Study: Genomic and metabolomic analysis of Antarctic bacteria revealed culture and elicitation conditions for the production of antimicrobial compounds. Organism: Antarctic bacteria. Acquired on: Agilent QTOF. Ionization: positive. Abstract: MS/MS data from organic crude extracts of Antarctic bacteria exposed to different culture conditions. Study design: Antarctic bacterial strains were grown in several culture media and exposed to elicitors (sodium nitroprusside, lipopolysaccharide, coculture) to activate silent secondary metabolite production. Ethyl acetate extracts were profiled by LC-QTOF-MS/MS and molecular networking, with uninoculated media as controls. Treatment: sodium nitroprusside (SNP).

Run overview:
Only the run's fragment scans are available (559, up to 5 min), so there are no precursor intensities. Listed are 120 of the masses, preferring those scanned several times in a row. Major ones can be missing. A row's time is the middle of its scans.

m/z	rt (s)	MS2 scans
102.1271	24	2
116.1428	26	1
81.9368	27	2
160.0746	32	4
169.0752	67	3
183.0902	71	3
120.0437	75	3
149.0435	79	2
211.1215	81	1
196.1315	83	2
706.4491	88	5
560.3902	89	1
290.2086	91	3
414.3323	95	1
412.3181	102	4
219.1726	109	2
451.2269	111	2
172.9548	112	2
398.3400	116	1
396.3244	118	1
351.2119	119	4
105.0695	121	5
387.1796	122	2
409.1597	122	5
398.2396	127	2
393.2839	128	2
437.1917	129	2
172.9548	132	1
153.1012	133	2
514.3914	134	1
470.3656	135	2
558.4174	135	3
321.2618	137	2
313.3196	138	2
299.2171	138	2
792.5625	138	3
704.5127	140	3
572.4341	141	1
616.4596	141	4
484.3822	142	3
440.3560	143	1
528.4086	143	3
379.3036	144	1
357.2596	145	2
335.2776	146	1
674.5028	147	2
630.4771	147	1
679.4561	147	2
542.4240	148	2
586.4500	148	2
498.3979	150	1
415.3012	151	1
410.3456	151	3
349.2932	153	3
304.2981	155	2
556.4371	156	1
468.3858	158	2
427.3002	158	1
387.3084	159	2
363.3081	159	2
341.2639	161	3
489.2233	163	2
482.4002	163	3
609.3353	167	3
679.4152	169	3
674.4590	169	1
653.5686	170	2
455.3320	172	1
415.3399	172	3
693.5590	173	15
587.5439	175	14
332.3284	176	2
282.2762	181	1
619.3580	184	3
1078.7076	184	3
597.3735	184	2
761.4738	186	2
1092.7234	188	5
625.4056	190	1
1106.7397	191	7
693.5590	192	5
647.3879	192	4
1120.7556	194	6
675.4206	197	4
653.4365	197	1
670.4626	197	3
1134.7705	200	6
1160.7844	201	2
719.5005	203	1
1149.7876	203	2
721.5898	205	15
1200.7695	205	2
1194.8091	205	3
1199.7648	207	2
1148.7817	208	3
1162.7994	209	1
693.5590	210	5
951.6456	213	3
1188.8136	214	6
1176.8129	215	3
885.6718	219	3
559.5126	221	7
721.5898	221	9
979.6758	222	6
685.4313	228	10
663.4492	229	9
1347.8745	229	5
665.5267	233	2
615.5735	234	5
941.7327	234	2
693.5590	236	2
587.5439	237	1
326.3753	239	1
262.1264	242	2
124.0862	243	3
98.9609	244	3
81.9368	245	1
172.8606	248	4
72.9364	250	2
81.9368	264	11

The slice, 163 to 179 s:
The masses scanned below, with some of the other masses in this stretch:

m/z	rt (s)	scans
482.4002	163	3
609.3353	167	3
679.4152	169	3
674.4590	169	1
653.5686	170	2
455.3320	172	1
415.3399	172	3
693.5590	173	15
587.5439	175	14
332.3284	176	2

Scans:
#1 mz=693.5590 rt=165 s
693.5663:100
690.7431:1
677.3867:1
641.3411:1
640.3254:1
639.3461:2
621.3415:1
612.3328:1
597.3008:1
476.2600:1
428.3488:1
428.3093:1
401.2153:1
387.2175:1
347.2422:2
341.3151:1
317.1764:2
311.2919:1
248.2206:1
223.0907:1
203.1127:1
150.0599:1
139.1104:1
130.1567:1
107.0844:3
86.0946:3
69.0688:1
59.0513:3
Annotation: Fragments with one fitting formula: 86.0946 C5H12N+, 69.0688 C5H9+. Often a marker: 86.0946 (leucine or isoleucine immonium); isomers are possible.

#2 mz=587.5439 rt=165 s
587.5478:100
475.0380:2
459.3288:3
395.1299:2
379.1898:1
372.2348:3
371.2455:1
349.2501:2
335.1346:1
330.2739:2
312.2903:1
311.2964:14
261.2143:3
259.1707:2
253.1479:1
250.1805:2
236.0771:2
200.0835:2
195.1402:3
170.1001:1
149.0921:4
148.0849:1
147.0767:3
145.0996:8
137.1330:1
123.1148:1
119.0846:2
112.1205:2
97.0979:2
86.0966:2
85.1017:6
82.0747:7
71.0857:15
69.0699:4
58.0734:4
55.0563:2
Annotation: Tentatively N-[2-(hexadecanoylamino)ethyl]octadecanamide, CCCCCCCCCCCCCCCCCC(=O)NCCNC(=O)CCCCCCCCCCCCCCC or a related isomer (C36H72N2O2, [M+Na]+). This ion alone may not settle the call.
Peak formulas, by exact mass:
- 69.0699 = C5H9+
- 71.0857 = C5H11+
- 85.1017 = C6H13+
- 86.0966 = C5H12N+
- 119.0846 = C9H11+
- 137.1330 = C10H17+
- 147.0767 = C8H12NaO+
- 149.0921 = C8H14NaO+
- 311.2964 = C20H39O2+
- 312.2903 = C19H38NO2+
- 330.2739 = C20H37NNaO+
- 587.5478 = C36H72N2NaO2+ precursor

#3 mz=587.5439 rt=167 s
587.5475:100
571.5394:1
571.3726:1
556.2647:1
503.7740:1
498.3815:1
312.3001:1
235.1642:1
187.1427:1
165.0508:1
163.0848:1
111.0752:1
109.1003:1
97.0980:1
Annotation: The ion is C36H72N2NaO2+. This ion alone may not settle the call.

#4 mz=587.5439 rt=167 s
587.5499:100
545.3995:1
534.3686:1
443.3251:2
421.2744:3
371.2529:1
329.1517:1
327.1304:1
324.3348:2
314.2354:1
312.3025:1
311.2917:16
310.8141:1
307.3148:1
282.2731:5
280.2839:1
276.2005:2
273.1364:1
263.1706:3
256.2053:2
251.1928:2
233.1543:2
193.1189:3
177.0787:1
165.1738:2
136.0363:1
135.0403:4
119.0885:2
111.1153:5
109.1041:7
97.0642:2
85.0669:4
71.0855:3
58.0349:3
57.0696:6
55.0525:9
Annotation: Tentatively N-[2-(hexadecanoylamino)ethyl]octadecanamide, CCCCCCCCCCCCCCCCCC(=O)NCCNC(=O)CCCCCCCCCCCCCCC or a related isomer (C36H72N2O2, [M+Na]+). This ion alone may not settle the call.
Peak formulas, by exact mass:
- 55.0525 = C4H7+
- 57.0696 = C4H9+
- 71.0855 = C5H11+
- 97.0642 = C6H9O+
- 111.1153 = C8H15+
- 135.0403 = C6H8NaO2+
- 136.0363 = C5H7NNaO2+
- 193.1189 = C10H18NaO2+
- 263.1706 = C13H24N2NaO2+
- 311.2917 = C20H39O2+
- 587.5499 = C36H72N2NaO2+ precursor

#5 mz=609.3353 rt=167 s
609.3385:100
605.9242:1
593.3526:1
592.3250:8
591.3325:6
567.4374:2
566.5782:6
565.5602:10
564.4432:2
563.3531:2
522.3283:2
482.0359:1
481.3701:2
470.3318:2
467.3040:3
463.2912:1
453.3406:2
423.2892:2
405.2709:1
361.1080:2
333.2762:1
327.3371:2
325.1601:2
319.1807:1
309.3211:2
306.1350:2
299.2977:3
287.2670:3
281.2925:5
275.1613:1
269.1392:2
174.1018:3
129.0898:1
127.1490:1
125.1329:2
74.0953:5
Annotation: Fragments with one fitting formula: 127.1490 C9H19+, 125.1329 C9H17+, 74.0953 C4H12N+.

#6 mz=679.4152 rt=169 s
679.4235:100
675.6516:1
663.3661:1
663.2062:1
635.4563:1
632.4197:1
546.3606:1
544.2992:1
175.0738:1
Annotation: [M+Na]+ of C39H60O8; best candidate, uncertain: CC(C)(C)c1cc(CCC(=O)OCC(CO)(CO)COC(=O)CCc2cc(C(C)(C)C)c(O)c(C(C)(C)C)c2)cc(C(C)(C)C)c1O. Likely class: Benzene and substituted derivatives. This ion alone may not settle the call.

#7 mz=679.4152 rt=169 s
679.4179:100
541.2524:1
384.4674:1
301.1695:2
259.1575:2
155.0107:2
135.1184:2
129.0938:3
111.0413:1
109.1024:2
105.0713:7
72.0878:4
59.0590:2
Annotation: The ion is C39H60NaO8+. This ion alone may not settle the call.

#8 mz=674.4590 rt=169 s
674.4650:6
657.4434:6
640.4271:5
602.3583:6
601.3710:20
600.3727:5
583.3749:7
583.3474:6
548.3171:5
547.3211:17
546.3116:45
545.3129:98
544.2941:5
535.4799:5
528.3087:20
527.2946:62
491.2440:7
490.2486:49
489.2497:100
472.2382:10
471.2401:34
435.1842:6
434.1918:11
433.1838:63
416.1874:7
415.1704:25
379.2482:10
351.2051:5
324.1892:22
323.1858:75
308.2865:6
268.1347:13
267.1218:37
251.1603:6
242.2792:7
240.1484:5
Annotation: Elutes with scan 6, and together they fit one molecule, C39H60O8, as [M+Na]+ there and [M+NH4]+ here. Likely CC(C)(C)c1cc(CCC(=O)OCC(CO)(CO)COC(=O)CCc2cc(C(C)(C)C)c(O)c(C(C)(C)C)c2)cc(C(C)(C)C)c1O (C39H60O8, [M+NH4]+).
Peak formulas, by exact mass:
- 267.1218 = C14H19O5+
- 268.1347 = C17H18NO2+
- 323.1858 = C18H27O5+
- 379.2482 = C22H35O5+
- 433.1838 = C23H29O8+
- 489.2497 = C27H37O8+ (loss of C12H27N)
- 545.3129 = C31H45O8+ (loss of C8H19N)
- 547.3211 = C31H47O8+ (loss of C8H17N)
- 601.3710 = C35H53O8+ (loss of C4H11N)
- 674.4650 = C39H64NO8+ precursor
Possible structures for C39H60O8 [M+NH4]+ (probability):
- CC(C)(C)c1cc(CCC(=O)OCC(CO)(CO)COC(=O)CCc2cc(C(C)(C)C)c(O)c(C(C)(C)C)c2)cc(C(C)(C)C)c1O (71%)
- other (29%)

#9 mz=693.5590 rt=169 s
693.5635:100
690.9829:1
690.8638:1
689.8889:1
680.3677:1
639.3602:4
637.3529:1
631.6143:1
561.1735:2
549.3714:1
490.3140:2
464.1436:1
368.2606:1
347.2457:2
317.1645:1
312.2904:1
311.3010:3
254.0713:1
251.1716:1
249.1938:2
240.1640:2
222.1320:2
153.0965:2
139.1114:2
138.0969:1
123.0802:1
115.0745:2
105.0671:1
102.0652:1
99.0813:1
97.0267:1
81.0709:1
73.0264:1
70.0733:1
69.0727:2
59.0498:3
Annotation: Fragments with one fitting formula: 81.0709 C6H9+, 59.0498 C3H7O+.

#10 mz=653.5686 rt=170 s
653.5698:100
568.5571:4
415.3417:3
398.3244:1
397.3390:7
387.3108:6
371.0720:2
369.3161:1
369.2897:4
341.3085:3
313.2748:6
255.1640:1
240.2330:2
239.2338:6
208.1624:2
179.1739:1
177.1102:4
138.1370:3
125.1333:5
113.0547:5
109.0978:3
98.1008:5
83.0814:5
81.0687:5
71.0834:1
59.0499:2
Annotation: Best ion formula, uncertain: C40H77O6+. This scan alone may not settle the call.

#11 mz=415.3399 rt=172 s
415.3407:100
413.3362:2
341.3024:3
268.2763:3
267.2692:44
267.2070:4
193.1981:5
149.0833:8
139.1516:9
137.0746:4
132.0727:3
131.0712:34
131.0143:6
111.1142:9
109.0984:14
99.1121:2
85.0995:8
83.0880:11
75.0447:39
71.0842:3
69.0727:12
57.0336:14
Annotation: Ion C24H47O5+, likely [M+H]+ of C24H46O5; structure open. This scan alone may not settle the call.
Peak formulas, by exact mass:
- 57.0336 = C3H5O+
- 71.0842 = C5H11+
- 75.0447 = C3H7O2+
- 85.0995 = C6H13+
- 131.0712 = C6H11O3+
- 267.2692 = C18H35O+ (loss of C6H12O4)
- 341.3024 = C21H41O3+ (loss of C3H6O2)

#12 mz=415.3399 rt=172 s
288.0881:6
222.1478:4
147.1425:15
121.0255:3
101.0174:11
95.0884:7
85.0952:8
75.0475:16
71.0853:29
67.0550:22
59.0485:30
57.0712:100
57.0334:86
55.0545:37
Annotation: Ion C24H47O5+, likely [M+H]+ of C24H46O5; structure open. Likely class: Glycerolipids.
Peak formulas, by exact mass:
- 55.0545 = C4H7+
- 57.0334 = C3H5O+
- 57.0712 = C4H9+
- 59.0485 = C3H7O+
- 67.0550 = C5H7+
- 71.0853 = C5H11+

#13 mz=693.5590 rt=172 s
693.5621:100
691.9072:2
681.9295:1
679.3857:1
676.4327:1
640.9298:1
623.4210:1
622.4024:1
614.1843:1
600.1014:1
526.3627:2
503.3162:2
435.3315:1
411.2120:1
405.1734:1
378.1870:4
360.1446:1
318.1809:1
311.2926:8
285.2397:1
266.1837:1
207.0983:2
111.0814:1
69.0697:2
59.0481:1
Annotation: Fragments with one fitting formula: 111.0814 C7H11O+, 69.0697 C5H9+, 59.0481 C3H7O+.

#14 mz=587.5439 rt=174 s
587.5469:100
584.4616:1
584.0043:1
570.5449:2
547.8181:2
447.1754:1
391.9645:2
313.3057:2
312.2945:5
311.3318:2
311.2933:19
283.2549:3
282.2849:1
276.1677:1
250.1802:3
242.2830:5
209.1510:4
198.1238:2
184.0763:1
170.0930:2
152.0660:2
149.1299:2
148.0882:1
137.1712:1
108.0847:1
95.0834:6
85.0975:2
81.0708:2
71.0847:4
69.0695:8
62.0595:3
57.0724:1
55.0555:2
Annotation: Best ion formula, uncertain: C36H72N2NaO2+. This ion alone may not settle the call.
Peak formulas, by exact mass:
- 55.0555 = C4H7+
- 62.0595 = C2H8NO+
- 69.0695 = C5H9+
- 71.0847 = C5H11+
- 81.0708 = C6H9+
- 242.2830 = C16H36N+
- 311.2933 = C20H39O2+
- 311.3318 = C21H43O+
- 587.5469 = C36H72N2NaO2+ precursor

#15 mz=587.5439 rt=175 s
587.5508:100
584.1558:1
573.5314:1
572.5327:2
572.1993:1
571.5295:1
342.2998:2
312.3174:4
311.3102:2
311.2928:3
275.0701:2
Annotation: The ion is C36H72N2NaO2+. This ion alone may not settle the call.

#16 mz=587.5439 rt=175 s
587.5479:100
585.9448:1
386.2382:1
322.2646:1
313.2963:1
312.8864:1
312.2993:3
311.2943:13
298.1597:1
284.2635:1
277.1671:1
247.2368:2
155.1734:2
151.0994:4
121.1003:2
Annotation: Candidate ion formulas, none certain: C38H71N2O2+ 0.19.

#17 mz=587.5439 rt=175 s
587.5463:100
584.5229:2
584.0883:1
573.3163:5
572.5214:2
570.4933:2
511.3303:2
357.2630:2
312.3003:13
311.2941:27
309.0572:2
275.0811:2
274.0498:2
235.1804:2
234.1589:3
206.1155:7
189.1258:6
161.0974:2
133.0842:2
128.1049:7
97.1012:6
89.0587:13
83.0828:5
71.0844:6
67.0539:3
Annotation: Tentatively N-[2-(hexadecanoylamino)ethyl]octadecanamide, CCCCCCCCCCCCCCCCCC(=O)NCCNC(=O)CCCCCCCCCCCCCCC or a related isomer (C36H72N2O2, [M+Na]+). This ion alone may not settle the call.
Peak formulas, by exact mass:
- 67.0539 = C5H7+
- 71.0844 = C5H11+
- 97.1012 = C7H13+
- 128.1049 = C7H14NO+
- 311.2941 = C20H39O2+
- 587.5463 = C36H72N2NaO2+ precursor

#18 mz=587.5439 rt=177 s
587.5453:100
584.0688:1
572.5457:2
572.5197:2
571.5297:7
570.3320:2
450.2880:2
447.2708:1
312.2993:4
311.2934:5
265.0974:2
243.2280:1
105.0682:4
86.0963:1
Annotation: Best ion formula, uncertain: C36H72N2NaO2+. This ion alone may not settle the call.
Peak formulas, by exact mass:
- 86.0963 = C5H12N+
- 311.2934 = C20H39O2+
- 587.5453 = C36H72N2NaO2+ precursor

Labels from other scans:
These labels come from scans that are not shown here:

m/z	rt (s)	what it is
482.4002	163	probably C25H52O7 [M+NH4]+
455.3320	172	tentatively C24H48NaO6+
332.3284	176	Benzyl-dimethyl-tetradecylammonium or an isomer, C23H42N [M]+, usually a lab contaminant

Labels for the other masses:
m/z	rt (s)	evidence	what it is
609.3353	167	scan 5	no label
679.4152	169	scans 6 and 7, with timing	probably [M+Na]+ of the molecule that gives 674.4590 (C39H60O8), usually a lab contaminant
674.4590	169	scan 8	likely CC(C)(C)c1cc(CCC(=O)OCC(CO)(CO)COC(=O)CCc2cc(C(C)(C)C)c(O)c(C(C)(C)C)c2)cc(C(C)(C)C)c1O, C39H60O8 [M+NH4]+, usually a lab contaminant
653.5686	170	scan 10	tentatively C40H77O6+
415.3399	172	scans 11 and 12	probably C24H46O5 [M+H]+
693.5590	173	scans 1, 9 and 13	no label
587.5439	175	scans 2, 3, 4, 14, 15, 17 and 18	tentatively N-[2-(hexadecanoylamino)ethyl]octadecanamide or an isomer, C36H72N2O2 [M+Na]+, usually a lab contaminant

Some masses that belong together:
- At 169 s, 2 masses probably come from one molecule, likely CC(C)(C)c1cc(CCC(=O)OCC(CO)(CO)COC(=O)CCc2cc(C(C)(C)C)c(O)c(C(C)(C)C)c2)cc(C(C)(C)C)c1O (C39H60O8), usually a lab contaminant: 674.4590 [M+NH4]+ and 679.4152 [M+Na]+.